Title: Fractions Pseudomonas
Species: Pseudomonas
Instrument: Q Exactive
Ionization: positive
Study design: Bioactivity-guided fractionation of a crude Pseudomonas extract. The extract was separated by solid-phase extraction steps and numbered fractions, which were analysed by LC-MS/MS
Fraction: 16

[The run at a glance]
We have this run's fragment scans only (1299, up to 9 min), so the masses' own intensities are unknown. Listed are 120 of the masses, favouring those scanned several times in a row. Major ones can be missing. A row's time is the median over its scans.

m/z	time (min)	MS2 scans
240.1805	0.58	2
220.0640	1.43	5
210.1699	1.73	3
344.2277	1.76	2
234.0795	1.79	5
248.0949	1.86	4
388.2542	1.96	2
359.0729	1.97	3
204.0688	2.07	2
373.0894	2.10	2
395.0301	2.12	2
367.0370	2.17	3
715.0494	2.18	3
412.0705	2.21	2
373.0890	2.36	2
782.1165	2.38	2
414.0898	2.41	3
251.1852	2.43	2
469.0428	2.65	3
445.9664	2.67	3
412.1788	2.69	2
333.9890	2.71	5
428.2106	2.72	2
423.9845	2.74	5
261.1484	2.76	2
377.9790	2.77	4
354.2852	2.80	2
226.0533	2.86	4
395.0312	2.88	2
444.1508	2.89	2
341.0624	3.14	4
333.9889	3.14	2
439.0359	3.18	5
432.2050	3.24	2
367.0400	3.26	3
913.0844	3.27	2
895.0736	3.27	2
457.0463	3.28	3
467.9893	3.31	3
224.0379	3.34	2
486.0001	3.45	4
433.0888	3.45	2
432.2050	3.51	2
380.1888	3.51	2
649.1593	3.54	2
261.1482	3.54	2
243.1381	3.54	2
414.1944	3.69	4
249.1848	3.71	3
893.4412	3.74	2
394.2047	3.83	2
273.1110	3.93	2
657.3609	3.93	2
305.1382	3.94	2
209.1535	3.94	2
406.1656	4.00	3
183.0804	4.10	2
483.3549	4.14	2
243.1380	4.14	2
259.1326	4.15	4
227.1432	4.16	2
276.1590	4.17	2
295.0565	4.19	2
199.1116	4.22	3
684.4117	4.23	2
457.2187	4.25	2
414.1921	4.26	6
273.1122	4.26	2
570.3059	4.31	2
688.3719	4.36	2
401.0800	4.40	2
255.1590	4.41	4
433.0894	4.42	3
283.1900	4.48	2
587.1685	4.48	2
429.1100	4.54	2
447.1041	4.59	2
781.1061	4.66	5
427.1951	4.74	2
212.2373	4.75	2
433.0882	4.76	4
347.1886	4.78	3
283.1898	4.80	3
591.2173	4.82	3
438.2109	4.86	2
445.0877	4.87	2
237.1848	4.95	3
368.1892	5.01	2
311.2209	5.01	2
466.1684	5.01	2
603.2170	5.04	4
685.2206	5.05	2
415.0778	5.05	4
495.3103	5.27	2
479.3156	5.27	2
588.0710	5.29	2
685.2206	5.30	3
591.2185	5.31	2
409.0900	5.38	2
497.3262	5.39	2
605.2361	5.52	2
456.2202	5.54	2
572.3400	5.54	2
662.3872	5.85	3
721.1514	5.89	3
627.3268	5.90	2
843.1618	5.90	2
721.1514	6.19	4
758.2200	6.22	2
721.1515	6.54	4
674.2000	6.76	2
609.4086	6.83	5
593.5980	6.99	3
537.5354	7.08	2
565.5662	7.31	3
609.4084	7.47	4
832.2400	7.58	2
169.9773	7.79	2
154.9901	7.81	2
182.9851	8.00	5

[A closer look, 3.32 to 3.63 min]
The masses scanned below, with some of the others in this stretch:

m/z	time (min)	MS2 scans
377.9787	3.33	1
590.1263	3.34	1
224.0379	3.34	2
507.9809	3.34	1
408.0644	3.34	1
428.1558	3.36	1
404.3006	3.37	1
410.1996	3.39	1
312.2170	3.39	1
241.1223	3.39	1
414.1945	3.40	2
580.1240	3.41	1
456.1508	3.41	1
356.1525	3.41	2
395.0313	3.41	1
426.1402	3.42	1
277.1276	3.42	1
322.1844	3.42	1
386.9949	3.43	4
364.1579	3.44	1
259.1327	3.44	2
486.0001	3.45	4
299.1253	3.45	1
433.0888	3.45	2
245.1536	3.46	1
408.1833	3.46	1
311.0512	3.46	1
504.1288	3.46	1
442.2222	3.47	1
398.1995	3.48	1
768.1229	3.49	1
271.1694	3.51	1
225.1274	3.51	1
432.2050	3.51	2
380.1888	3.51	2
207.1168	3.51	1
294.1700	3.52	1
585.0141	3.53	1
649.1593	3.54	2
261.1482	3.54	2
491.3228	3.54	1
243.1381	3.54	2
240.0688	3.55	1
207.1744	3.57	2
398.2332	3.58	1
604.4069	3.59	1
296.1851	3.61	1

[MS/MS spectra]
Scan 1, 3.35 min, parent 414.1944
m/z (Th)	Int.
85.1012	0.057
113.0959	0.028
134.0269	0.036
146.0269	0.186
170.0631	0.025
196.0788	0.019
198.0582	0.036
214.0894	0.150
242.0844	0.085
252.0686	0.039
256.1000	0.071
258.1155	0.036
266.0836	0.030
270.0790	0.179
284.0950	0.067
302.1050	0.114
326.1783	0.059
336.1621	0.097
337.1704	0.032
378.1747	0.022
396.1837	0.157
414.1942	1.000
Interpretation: Best ion formula, uncertain: C20H32NO6S+. Estimated probability 0.85.
Peaks: 85.1012 C6H13+; 113.0959 C7H13O+; 134.0269 C4H8NO2S+; 146.0269 C5H8NO2S+; 170.0631 C8H12NOS+; 196.0788 C10H14NOS+; 198.0582 C9H12NO2S+; 214.0894 C10H16NO2S+; 242.0844 C11H16NO3S+ (loss of C9H16O3); 252.0686 C12H14NO3S+ (loss of C8H18O3); 256.1000 C12H18NO3S+ (loss of C8H14O3); 258.1155 C12H20NO3S+ (loss of C8H12O3); 266.0836 C13H16NO3S+ (loss of C7H16O3); 270.0790 C12H16NO4S+ (loss of C8H16O2); 284.0950 C13H18NO4S+ (loss of C7H14O2); 302.1050 C13H20NO5S+ (loss of C7H12O); 326.1783 C17H28NO3S+ (loss of C3H4O3); 336.1621 C18H26NO3S+ (loss of C2H6O3); 337.1704 C18H27NO3S+•; 396.1837 C20H30NO5S+ (loss of H2O); 414.1942 precursor

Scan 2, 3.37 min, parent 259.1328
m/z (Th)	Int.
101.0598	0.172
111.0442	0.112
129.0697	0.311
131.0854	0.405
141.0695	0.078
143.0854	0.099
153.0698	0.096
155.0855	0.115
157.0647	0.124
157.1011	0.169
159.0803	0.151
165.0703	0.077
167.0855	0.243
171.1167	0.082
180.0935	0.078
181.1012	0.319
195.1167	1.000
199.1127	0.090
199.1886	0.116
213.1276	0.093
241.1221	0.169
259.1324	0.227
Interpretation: C16H19O3+; most likely C16H18O3 as [M+H]+. No structure assigned. Estimated probability 0.75.
Peaks: 101.0598 C5H9O2+ (loss of C11H10O); 111.0442 C6H7O2+ (loss of C10H12O); 129.0697 C10H9+ (loss of C6H10O3); 131.0854 C10H11+ (loss of C6H8O3); 141.0695 C11H9+ (loss of C5H10O3); 143.0854 C11H11+ (loss of C5H8O3); 153.0698 C12H9+ (loss of C4H10O3); 155.0855 C12H11+ (loss of C4H8O3); 157.0647 C11H9O+ (loss of C5H10O2); 157.1011 C12H13+ (loss of C4H6O3); 159.0803 C11H11O+ (loss of C5H8O2); 165.0703 C13H9+; 167.0855 C13H11+ (loss of C3H8O3); 171.1167 C13H15+ (loss of C3H4O3); 181.1012 C14H13+ (loss of C2H6O3); 195.1167 C15H15+ (loss of CH2O2 + H2O); 213.1276 C15H17O+ (loss of CH2O2); 241.1221 C16H17O2+ (loss of H2O); 259.1324 precursor

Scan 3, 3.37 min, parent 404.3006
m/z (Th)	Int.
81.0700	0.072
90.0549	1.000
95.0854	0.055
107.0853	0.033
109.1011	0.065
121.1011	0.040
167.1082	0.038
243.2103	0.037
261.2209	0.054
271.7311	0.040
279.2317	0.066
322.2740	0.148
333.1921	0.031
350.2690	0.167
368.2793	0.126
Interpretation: C21H42NO6+; most likely C21H41NO6 as [M+H]+. No structure assigned. Estimated probability 0.97.
Peaks: 81.0700 C6H9+; 90.0549 C3H8NO2+; 95.0854 C7H11+; 109.1011 C8H13+; 261.2209 C18H29O+; 279.2317 C18H31O2+; 322.2740 C20H36NO2+; 350.2690 C21H36NO3+ (loss of 3 H2O); 368.2793 C21H38NO4+ (loss of 2 H2O)

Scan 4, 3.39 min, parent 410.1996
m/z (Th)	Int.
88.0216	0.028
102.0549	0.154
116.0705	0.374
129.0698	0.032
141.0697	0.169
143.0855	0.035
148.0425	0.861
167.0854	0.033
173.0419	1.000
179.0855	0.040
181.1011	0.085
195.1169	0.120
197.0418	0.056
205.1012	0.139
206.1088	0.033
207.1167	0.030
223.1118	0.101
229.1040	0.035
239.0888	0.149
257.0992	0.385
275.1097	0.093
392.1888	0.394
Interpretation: Mass differences fit H2O to 392.1888. Candidate ion formulas, none certain: C21H32NO5S+, score 0.73. If right, neutral C21H31NO5S, [M+H]+. Assuming C21H32NO5S+: fragment formulas: 392.1888 C21H30NO4S+, 275.1097 C16H19O2S+, 223.1118 C16H15O+, 205.1012 C16H13+, 197.0418 C13H9S+, 195.1169 C15H15+, 181.1011 C14H13+, 173.0419 C11H9S+, 148.0425 C5H10NO2S+, 141.0697 C11H9+, 116.0705 C5H10NO2+, 102.0549 C4H8NO2+. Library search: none.

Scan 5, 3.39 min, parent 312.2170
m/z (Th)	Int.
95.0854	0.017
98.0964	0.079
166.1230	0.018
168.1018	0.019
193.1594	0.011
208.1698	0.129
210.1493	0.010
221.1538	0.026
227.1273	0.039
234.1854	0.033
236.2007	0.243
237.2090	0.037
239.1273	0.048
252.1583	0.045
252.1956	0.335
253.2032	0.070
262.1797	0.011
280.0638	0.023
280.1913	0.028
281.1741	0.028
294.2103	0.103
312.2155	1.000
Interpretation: Ion formula C17H30NO4+; adduct and structure open. Estimated probability 0.95.
Possible structures for C17H29NO4 [M+H]+ (probability): CCCCCCC(C)(O)C(=O)C1=CC(OC)(C(C)C)N=C1O 19%; none of these 81%
Peaks: 95.0854 C7H11+; 98.0964 C6H12N+; 166.1230 C10H16NO+ (loss of C7H14O3); 168.1018 C9H14NO2+ (loss of C8H16O2); 208.1698 C13H22NO+ (loss of C4H8O3); 221.1538 C14H21O2+ (loss of C3H9NO2); 227.1273 C12H19O4+ (loss of C5H11N); 234.1854 C15H24NO+ (loss of C2H6O3); 236.2007 C15H26NO+ (loss of C2H4O3); 239.1273 C13H19O4+ (loss of C4H11N); 252.1583 C14H22NO3+ (loss of C3H8O); 252.1956 C15H26NO2+ (loss of C2H4O2); 280.1913 C16H26NO3+ (loss of CH4O); 281.1741 C16H25O4+ (loss of CH5N); 312.2155 precursor

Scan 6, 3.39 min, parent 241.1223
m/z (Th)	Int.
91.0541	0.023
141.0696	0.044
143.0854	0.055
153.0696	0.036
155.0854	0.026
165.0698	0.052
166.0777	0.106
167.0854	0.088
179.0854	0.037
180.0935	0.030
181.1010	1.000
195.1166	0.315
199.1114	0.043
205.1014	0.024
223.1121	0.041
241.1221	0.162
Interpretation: Ion formula C16H17O2+; adduct and structure open. Estimated probability 1.00.
Peaks: 141.0696 C11H9+ (loss of C5H8O2); 143.0854 C11H11+ (loss of C5H6O2); 165.0698 C13H9+ (loss of C3H8O2); 166.0777 C13H10+•; 167.0854 C13H11+ (loss of C3H6O2); 181.1010 C14H13+ (loss of C2H4O2); 195.1166 C15H15+ (loss of CH2O2); 199.1114 C14H15O+ (loss of C2H2O); 223.1121 C16H15O+ (loss of H2O); 241.1221 precursor

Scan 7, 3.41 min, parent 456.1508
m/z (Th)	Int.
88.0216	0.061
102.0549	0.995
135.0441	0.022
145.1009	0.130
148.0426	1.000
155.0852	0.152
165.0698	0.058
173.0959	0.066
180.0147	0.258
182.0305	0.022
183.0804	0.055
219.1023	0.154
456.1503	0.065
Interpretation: [M+H]+ of C21H29NO6S2; a weak lead is COC(=O)C1CSCc2c(O)cc(OC)c(C)c2C(=O)OCCCCCCC(=S)N1 or something close to it. Estimated probability 0.51.
Possible structures for C21H29NO6S2 [M+H]+ (probability): COC(=O)C1CSCc2c(O)cc(OC)c(C)c2C(=O)OCCCCCCC(=S)N1 35%; COCc1cc(O)c2c(c1)C(=O)OCCCCCCC(=S)NC(C(=O)OC)CSC2 10%; none of these 55%
Peaks: 88.0216 C3H6NS+; 102.0549 C4H8NO2+; 145.1009 C11H13+; 148.0426 C5H10NO2S+; 155.0852 C12H11+; 165.0698 C13H9+; 173.0959 C12H13O+; 180.0147 C5H10NO2S2+; 183.0804 C13H11O+; 219.1023 C13H15O3+; 456.1503 precursor

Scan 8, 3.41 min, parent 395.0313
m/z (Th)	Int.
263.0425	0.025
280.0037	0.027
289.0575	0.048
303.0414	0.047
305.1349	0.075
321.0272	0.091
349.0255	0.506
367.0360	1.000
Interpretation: Mass differences fit CO to 367.0360, CH2O2 to 349.0255. Candidate ion formulas, none certain: C13H16ClN2O8S+, score 0.66; C17H12N2NaO6S+, score 0.09. If right, neutral C13H15ClN2O8S, [M+H]+. Assuming C13H16ClN2O8S+: fragments: 367.0360 C12H16ClN2O7S+, 349.0255 C12H14ClN2O6S+, 289.0575 C11H14ClN2O5+. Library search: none.

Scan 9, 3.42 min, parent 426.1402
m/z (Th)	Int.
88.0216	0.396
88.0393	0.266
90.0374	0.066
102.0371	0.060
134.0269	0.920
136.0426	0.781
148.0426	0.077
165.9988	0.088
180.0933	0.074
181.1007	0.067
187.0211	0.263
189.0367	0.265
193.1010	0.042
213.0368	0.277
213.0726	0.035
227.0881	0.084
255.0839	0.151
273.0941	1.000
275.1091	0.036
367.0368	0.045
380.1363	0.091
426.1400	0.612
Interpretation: Candidate ion formulas, none certain: C20H28NO5S2+, score 0.86. If right, neutral C20H27NO5S2, [M+H]+. Assuming C20H28NO5S2+: peaks explained: 273.0941 C16H17O2S+, 255.0839 C16H15OS+, 227.0881 C15H15S+, 213.0368 C13H9OS+, 193.1010 C15H13+, 189.0367 C11H9OS+, 187.0211 C11H7OS+, 181.1007 C14H13+, 165.9988 C4H8NO2S2+, 148.0426 C5H10NO2S+, 136.0426 C4H10NO2S+, 134.0269 C4H8NO2S+, 102.0371 C4H8NS+, 90.0374 C3H8NS+, 88.0393 C3H6NO2+, 88.0216 C3H6NS+. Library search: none.

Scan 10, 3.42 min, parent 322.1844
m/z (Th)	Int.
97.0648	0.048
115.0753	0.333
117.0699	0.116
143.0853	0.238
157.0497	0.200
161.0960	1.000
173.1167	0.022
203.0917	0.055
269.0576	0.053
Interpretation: Fragments with one fitting formula: 143.0853 C11H11+, 117.0699 C9H9+, 115.0753 C6H11O2+. Candidate ion formulas, none certain: C18H28NO2S+, score 0.10. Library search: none.

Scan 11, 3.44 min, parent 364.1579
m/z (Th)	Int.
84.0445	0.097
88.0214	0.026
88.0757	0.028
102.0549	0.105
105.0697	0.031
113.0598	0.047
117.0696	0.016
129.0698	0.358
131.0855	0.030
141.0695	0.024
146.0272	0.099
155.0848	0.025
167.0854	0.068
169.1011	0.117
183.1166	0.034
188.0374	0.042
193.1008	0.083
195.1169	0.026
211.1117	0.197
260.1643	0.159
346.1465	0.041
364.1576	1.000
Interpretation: Best ion formula, uncertain: C19H26NO4S+. Estimated probability 0.88.
Peaks: 84.0445 C4H6NO+; 88.0214 C3H6NS+; 88.0757 C4H10NO+; 102.0549 C4H8NO2+; 105.0697 C8H9+; 113.0598 C6H9O2+; 117.0696 C9H9+; 129.0698 C10H9+; 131.0855 C10H11+; 141.0695 C11H9+; 146.0272 C5H8NO2S+; 155.0848 C12H11+; 167.0854 C13H11+ (loss of C6H15NO4S); 169.1011 C13H13+ (loss of C6H13NO4S); 183.1166 C14H15+ (loss of C5H11NO4S); 188.0374 C7H10NO3S+ (loss of C12H16O); 193.1008 C15H13+; 195.1169 C15H15+ (loss of C4H11NO4S); 211.1117 C15H15O+ (loss of C4H11NO3S); 260.1643 C16H22NO2+ (loss of C3H4O2S); 346.1465 C19H24NO3S+ (loss of H2O); 364.1576 precursor

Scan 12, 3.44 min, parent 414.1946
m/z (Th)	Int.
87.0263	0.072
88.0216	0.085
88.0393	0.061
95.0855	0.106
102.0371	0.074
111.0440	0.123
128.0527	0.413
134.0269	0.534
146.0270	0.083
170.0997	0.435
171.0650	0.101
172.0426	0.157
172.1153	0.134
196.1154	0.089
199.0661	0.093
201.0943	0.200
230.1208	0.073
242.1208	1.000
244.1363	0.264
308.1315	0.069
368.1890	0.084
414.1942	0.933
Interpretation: Best ion formula, uncertain: C20H32NO6S+. Estimated probability 0.79.
Peaks: 87.0263 C4H7S+; 88.0216 C3H6NS+; 88.0393 C3H6NO2+; 95.0855 C7H11+; 102.0371 C4H8NS+; 111.0440 C6H7O2+; 128.0527 C6H10NS+; 134.0269 C4H8NO2S+; 146.0270 C5H8NO2S+; 170.0997 C9H16NS+; 171.0650 C8H11O4+; 172.0426 C7H10NO2S+; 172.1153 C9H18NS+; 196.1154 C11H18NS+; 201.0943 C10H17O2S+; 230.1208 C11H20NO2S+ (loss of C9H12O4); 242.1208 C12H20NO2S+ (loss of C8H12O4); 244.1363 C12H22NO2S+ (loss of C8H10O4); 308.1315 C16H22NO3S+ (loss of C4H10O3); 368.1890 C19H30NO4S+ (loss of CH2O2); 414.1942 precursor

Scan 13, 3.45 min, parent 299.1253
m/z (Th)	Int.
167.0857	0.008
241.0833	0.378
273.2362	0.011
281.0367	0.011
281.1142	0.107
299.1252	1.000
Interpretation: C16H20NaO4+; most likely C16H20O4 as [M+Na]+. No structure assigned. Estimated probability 0.73.
Peaks: 241.0833 C13H14NaO3+ (loss of C3H6O); 281.1142 C16H18NaO3+ (loss of H2O); 299.1252 precursor

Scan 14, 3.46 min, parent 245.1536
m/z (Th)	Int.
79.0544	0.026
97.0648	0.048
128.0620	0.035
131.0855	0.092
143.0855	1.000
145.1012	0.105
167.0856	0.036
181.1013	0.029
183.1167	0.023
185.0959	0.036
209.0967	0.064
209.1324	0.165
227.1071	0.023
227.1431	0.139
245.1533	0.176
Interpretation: Ion formula C16H21O2+; adduct and structure open. Estimated probability 1.00.
Peaks: 97.0648 C6H9O+ (loss of C10H12O); 131.0855 C10H11+ (loss of C6H10O2); 143.0855 C11H11+ (loss of C5H10O2); 145.1012 C11H13+ (loss of C5H8O2); 209.1324 C16H17+ (loss of 2 H2O); 227.1431 C16H19O+ (loss of H2O); 245.1533 precursor

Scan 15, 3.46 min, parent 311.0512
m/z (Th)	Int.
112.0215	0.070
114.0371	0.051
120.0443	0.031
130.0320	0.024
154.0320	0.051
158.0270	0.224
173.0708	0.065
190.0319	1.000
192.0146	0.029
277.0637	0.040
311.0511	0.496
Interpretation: Likely O=C(O)C1CSC(C2CSC(c3ccccc3O)=N2)N1 (C13H14N2O3S2, [M+H]+). Estimated probability 0.76.
Possible structures for C13H14N2O3S2 [M+H]+ (probability): O=C(O)C1CSC(C2CSC(c3ccccc3O)=N2)N1 76%; none of these 24%
Peaks: 112.0215 C5H6NS+ (loss of C8H9NO3S); 114.0371 C5H8NS+ (loss of C8H7NO3S); 154.0320 C7H8NOS+ (loss of C6H7NO2S); 158.0270 C6H8NO2S+ (loss of C7H7NOS); 173.0708 C10H9N2O+ (loss of C3H6O2S2); 190.0319 C10H8NOS+ (loss of C3H7NO2S); 311.0511 precursor

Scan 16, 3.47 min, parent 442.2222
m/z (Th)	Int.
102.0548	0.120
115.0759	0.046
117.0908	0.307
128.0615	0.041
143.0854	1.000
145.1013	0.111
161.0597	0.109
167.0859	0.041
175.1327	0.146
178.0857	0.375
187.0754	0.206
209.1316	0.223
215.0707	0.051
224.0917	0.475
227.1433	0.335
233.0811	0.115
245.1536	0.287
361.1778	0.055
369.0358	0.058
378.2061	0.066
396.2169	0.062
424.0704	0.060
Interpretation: Ion formula C25H32NO6+; adduct and structure open. Estimated probability 0.98.
Peaks: 102.0548 C4H8NO2+; 115.0759 C6H11O2+; 117.0908 C6H13O2+; 143.0854 C11H11+; 145.1013 C11H13+; 161.0597 C10H9O2+; 167.0859 C13H11+; 175.1327 C9H19O3+; 178.0857 C10H12NO2+; 187.0754 C12H11O2+; 209.1316 C16H17+; 215.0707 C13H11O3+; 224.0917 C11H14NO4+; 227.1433 C16H19O+; 233.0811 C13H13O4+; 245.1536 C16H21O2+ (loss of C9H11NO4); 378.2061 C24H28NO3+ (loss of CH2O2 + H2O); 396.2169 C24H30NO4+ (loss of CH2O2)

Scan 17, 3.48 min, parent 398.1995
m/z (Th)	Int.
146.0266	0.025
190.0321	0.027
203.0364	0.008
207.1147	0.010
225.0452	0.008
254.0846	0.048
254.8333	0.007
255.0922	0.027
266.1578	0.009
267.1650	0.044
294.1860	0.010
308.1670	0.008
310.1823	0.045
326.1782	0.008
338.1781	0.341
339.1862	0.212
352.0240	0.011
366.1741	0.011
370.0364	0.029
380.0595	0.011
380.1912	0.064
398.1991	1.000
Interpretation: Best ion formula, uncertain: C20H32NO5S+. Estimated probability 0.63.
Peaks: 146.0266 C5H8NO2S+; 190.0321 C10H8NOS+; 254.0846 C12H16NO3S+ (loss of C8H16O2); 267.1650 C15H25NOS+•; 310.1823 C17H28NO2S+ (loss of C3H4O3); 338.1781 C18H28NO3S+ (loss of C2H4O2); 339.1862 C18H29NO3S+•; 398.1991 precursor

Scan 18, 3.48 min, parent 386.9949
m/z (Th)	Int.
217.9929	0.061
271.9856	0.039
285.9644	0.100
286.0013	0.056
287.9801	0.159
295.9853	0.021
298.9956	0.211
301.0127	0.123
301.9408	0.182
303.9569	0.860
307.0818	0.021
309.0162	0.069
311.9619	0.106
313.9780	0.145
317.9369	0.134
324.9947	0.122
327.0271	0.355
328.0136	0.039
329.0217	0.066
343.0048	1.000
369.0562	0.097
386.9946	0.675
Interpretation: Formula only (level 4): C13H10N2O8S2, [M+H]+.
Peaks: 286.0013 C10H8NO7S+ (loss of C3H3NOS); 287.9801 C9H6NO8S+ (loss of C4H5NS); 298.9956 C10H7N2O7S+ (loss of C3H4OS); 301.0127 C10H9N2O7S+ (loss of C3H2OS); 303.9569 C9H6NO7S2+ (loss of C4H5NO); 309.0162 C12H9N2O6S+ (loss of CH2O2S); 311.9619 C11H6NO6S2+ (loss of C2H5NO2); 313.9780 C11H8NO6S2+ (loss of C2H3NO2); 324.9947 C12H9N2O5S2+ (loss of CH2O3); 327.0271 C12H11N2O7S+ (loss of COS); 343.0048 C12H11N2O6S2+ (loss of CO2); 386.9946 precursor

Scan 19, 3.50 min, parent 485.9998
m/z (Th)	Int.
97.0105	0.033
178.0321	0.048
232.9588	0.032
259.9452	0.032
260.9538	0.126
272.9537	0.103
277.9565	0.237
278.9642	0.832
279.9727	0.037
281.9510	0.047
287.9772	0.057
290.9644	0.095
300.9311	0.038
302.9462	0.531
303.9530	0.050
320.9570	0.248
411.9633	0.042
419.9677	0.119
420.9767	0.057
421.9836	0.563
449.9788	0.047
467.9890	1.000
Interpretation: Reads as inorganic or metal-containing ion. Estimated probability 0.80.

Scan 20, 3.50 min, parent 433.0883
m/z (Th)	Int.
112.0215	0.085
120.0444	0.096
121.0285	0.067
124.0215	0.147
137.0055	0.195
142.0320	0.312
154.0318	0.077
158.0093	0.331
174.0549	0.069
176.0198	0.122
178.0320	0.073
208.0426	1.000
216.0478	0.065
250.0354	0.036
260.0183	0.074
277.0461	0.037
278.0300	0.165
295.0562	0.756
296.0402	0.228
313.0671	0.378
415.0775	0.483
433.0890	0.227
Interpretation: C20H21N2O5S2+; most likely C20H20N2O5S2 as [M+H]+. No structure assigned. Estimated probability 0.95.
Peaks: 112.0215 C5H6NS+; 120.0444 C7H6NO+; 121.0285 C7H5O2+; 124.0215 C6H6NS+; 137.0055 C7H5OS+; 142.0320 C6H8NOS+; 154.0318 C7H8NOS+; 158.0093 C6H8NS2+; 174.0549 C10H8NO2+; 176.0198 C6H10NOS2+; 178.0320 C9H8NOS+; 208.0426 C10H10NO2S+; 216.0478 C12H10NOS+; 278.0300 C13H12NO2S2+ (loss of C7H9NO3); 295.0562 C13H15N2O2S2+ (loss of C7H6O3); 296.0402 C13H14NO3S2+ (loss of C7H7NO2); 313.0671 C13H17N2O3S2+ (loss of C7H4O2); 415.0775 C20H19N2O4S2+ (loss of H2O); 433.0890 precursor

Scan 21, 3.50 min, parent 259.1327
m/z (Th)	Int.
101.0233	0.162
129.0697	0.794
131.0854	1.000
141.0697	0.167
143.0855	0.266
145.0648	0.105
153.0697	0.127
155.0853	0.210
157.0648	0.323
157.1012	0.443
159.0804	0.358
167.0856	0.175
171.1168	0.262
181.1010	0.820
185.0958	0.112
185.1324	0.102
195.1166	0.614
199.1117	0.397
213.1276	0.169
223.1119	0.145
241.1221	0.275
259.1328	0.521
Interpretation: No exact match. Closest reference: 10,12-dihydroxy-9-methyl-4,13-dimethylene-6-oxatricyclo[7.4.0.0<3,7>]tridecan- 5-one, C=C1C(=O)OC2CC3(C)C(O)CC(O)C(=C)C3CC12 ([M+H-H2O]+ 247.1329), shifted by +12.0000 (+C). That gives C16H19O3+. The scaffold is a hypothesis.
Peaks: 129.0697 C10H9+ (loss of C6H10O3); 131.0854 C10H11+ (loss of C6H8O3); 141.0697 C11H9+ (loss of C5H10O3); 143.0855 C11H11+ (loss of C5H8O3); 145.0648 C10H9O+ (loss of C6H10O2); 153.0697 C12H9+ (loss of C4H10O3); 155.0853 C12H11+ (loss of C4H8O3); 157.0648 C11H9O+ (loss of C5H10O2); 157.1012 C12H13+ (loss of C4H6O3); 159.0804 C11H11O+ (loss of C5H8O2); 167.0856 C13H11+ (loss of C3H8O3); 171.1168 C13H15+ (loss of C3H4O3); 181.1010 C14H13+ (loss of C2H6O3); 185.0958 C13H13O+ (loss of C3H6O2); 185.1324 C14H17+ (loss of C2H2O3); 195.1166 C15H15+ (loss of CH2O2 + H2O); 199.1117 C14H15O+ (loss of C2H4O2); 213.1276 C15H17O+ (loss of CH2O2); 223.1119 C16H15O+ (loss of 2 H2O); 241.1221 C16H17O2+ (loss of H2O); 259.1328 precursor

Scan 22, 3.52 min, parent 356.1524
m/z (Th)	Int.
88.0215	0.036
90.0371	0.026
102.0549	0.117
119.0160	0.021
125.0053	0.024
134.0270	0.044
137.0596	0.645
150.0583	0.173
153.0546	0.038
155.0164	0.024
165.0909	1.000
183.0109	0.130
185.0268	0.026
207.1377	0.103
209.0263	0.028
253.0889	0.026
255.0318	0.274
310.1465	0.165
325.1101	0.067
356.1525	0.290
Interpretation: C17H26NO5S+; most likely C17H25NO5S as [M+H]+. No structure assigned. Estimated probability 0.84.
Peaks: 102.0549 C4H8NO2+; 134.0270 C4H8NO2S+; 137.0596 C8H9O2+; 150.0583 C5H12NO2S+; 165.0909 C10H13O2+ (loss of C7H13NO3S); 183.0109 C8H7O3S+ (loss of C9H19NO2); 207.1377 C13H19O2+ (loss of C4H7NO3S); 255.0318 C11H11O5S+ (loss of C6H15N); 310.1465 C16H24NO3S+ (loss of CH2O2); 325.1101 C16H21O5S+ (loss of CH5N); 356.1525 precursor

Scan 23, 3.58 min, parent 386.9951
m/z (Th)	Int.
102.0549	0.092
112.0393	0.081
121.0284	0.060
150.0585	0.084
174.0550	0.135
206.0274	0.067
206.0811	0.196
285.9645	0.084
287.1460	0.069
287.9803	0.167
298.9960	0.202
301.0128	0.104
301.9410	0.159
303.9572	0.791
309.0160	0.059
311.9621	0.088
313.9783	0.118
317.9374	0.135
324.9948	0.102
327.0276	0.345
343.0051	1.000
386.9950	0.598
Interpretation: C13H11N2O8S2+ fits the precursor's mass; [M+H]+ of C13H10N2O8S2. Structure not assigned.
Peaks: 112.0393 C5H6NO2+; 121.0284 C7H5O2+; 174.0550 C10H8NO2+; 206.0274 C10H8NO2S+ (loss of C3H3NO6S); 287.9803 C9H6NO8S+ (loss of C4H5NS); 298.9960 C10H7N2O7S+ (loss of C3H4OS); 301.0128 C10H9N2O7S+ (loss of C3H2OS); 303.9572 C9H6NO7S2+ (loss of C4H5NO); 311.9621 C11H6NO6S2+ (loss of C2H5NO2); 313.9783 C11H8NO6S2+ (loss of C2H3NO2); 324.9948 C12H9N2O5S2+ (loss of CH2O3); 327.0276 C12H11N2O7S+ (loss of COS); 343.0051 C12H11N2O6S2+ (loss of CO2); 386.9950 precursor

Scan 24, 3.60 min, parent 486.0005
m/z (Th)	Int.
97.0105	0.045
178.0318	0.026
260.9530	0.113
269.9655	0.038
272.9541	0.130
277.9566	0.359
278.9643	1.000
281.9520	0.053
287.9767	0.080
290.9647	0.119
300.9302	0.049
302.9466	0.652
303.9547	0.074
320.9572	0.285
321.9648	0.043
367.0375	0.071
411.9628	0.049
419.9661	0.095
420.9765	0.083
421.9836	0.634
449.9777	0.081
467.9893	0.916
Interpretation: Reads as inorganic or metal-containing ion. Estimated probability 0.80.

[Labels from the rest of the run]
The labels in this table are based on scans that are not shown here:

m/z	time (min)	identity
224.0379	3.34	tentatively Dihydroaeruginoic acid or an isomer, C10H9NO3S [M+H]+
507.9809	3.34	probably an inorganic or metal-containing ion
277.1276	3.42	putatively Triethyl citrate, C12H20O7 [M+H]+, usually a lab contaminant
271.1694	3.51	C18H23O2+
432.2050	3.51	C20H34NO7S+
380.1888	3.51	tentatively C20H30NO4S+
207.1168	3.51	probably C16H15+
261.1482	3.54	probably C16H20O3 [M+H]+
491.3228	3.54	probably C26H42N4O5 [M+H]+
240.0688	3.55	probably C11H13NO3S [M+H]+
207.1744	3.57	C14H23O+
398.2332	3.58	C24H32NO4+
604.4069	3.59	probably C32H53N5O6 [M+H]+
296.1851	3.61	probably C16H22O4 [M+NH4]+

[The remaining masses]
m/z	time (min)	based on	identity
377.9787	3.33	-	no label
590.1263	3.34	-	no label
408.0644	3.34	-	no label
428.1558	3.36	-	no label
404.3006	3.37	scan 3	probably C21H41NO6 [M+H]+
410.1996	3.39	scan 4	no label
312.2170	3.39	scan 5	C17H30NO4+
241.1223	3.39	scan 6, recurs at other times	C16H17O2+ (perhaps background, or a peak's tail)
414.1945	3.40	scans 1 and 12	tentatively C20H32NO6S+
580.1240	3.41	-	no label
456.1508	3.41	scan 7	tentatively COC(=O)C1CSCc2c(O)cc(OC)c(C)c2C(=O)OCCCCCCC(=S)N1 or an isomer, C21H29NO6S2 [M+H]+
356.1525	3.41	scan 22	probably C17H25NO5S [M+H]+
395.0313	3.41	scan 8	no label
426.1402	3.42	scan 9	no label
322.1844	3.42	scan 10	no label
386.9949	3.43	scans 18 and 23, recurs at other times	probably C13H10N2O8S2 [M+H]+ (perhaps background, or a peak's tail)
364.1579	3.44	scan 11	tentatively C19H26NO4S+
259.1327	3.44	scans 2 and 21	probably C16H18O3 [M+H]+
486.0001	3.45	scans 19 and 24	probably an inorganic or metal-containing ion
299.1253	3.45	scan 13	probably C16H20O4 [M+Na]+
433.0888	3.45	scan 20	probably C20H20N2O5S2 [M+H]+
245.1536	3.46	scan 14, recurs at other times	C16H21O2+ (perhaps background, or a peak's tail)
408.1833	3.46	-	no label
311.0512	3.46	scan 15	likely O=C(O)C1CSC(C2CSC(c3ccccc3O)=N2)N1, C13H14N2O3S2 [M+H]+
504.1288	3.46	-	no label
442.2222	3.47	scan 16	C25H32NO6+
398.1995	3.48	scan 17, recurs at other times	tentatively C20H32NO5S+ (perhaps background, or a peak's tail)
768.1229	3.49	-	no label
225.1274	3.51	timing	probably [M+H-2H2O]+ of the molecule that gives 261.1482 (C16H20O3)
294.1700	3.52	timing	probably [M+NH4]+ of the molecule that gives 299.1253 (C16H20O4)
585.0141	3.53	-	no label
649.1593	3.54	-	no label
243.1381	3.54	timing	probably [M+H-H2O]+ of the molecule that gives 261.1482 (C16H20O3)

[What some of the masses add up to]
- At 3.45 min, 2 masses probably come from one molecule, C16H20O4: 299.1253 [M+Na]+ and 294.1700 [M+NH4]+.
- At 3.54 min, 3 masses probably come from one molecule, C16H20O3: 261.1482 [M+H]+, 243.1381 [M+H-H2O]+ and 225.1274 [M+H-2H2O]+.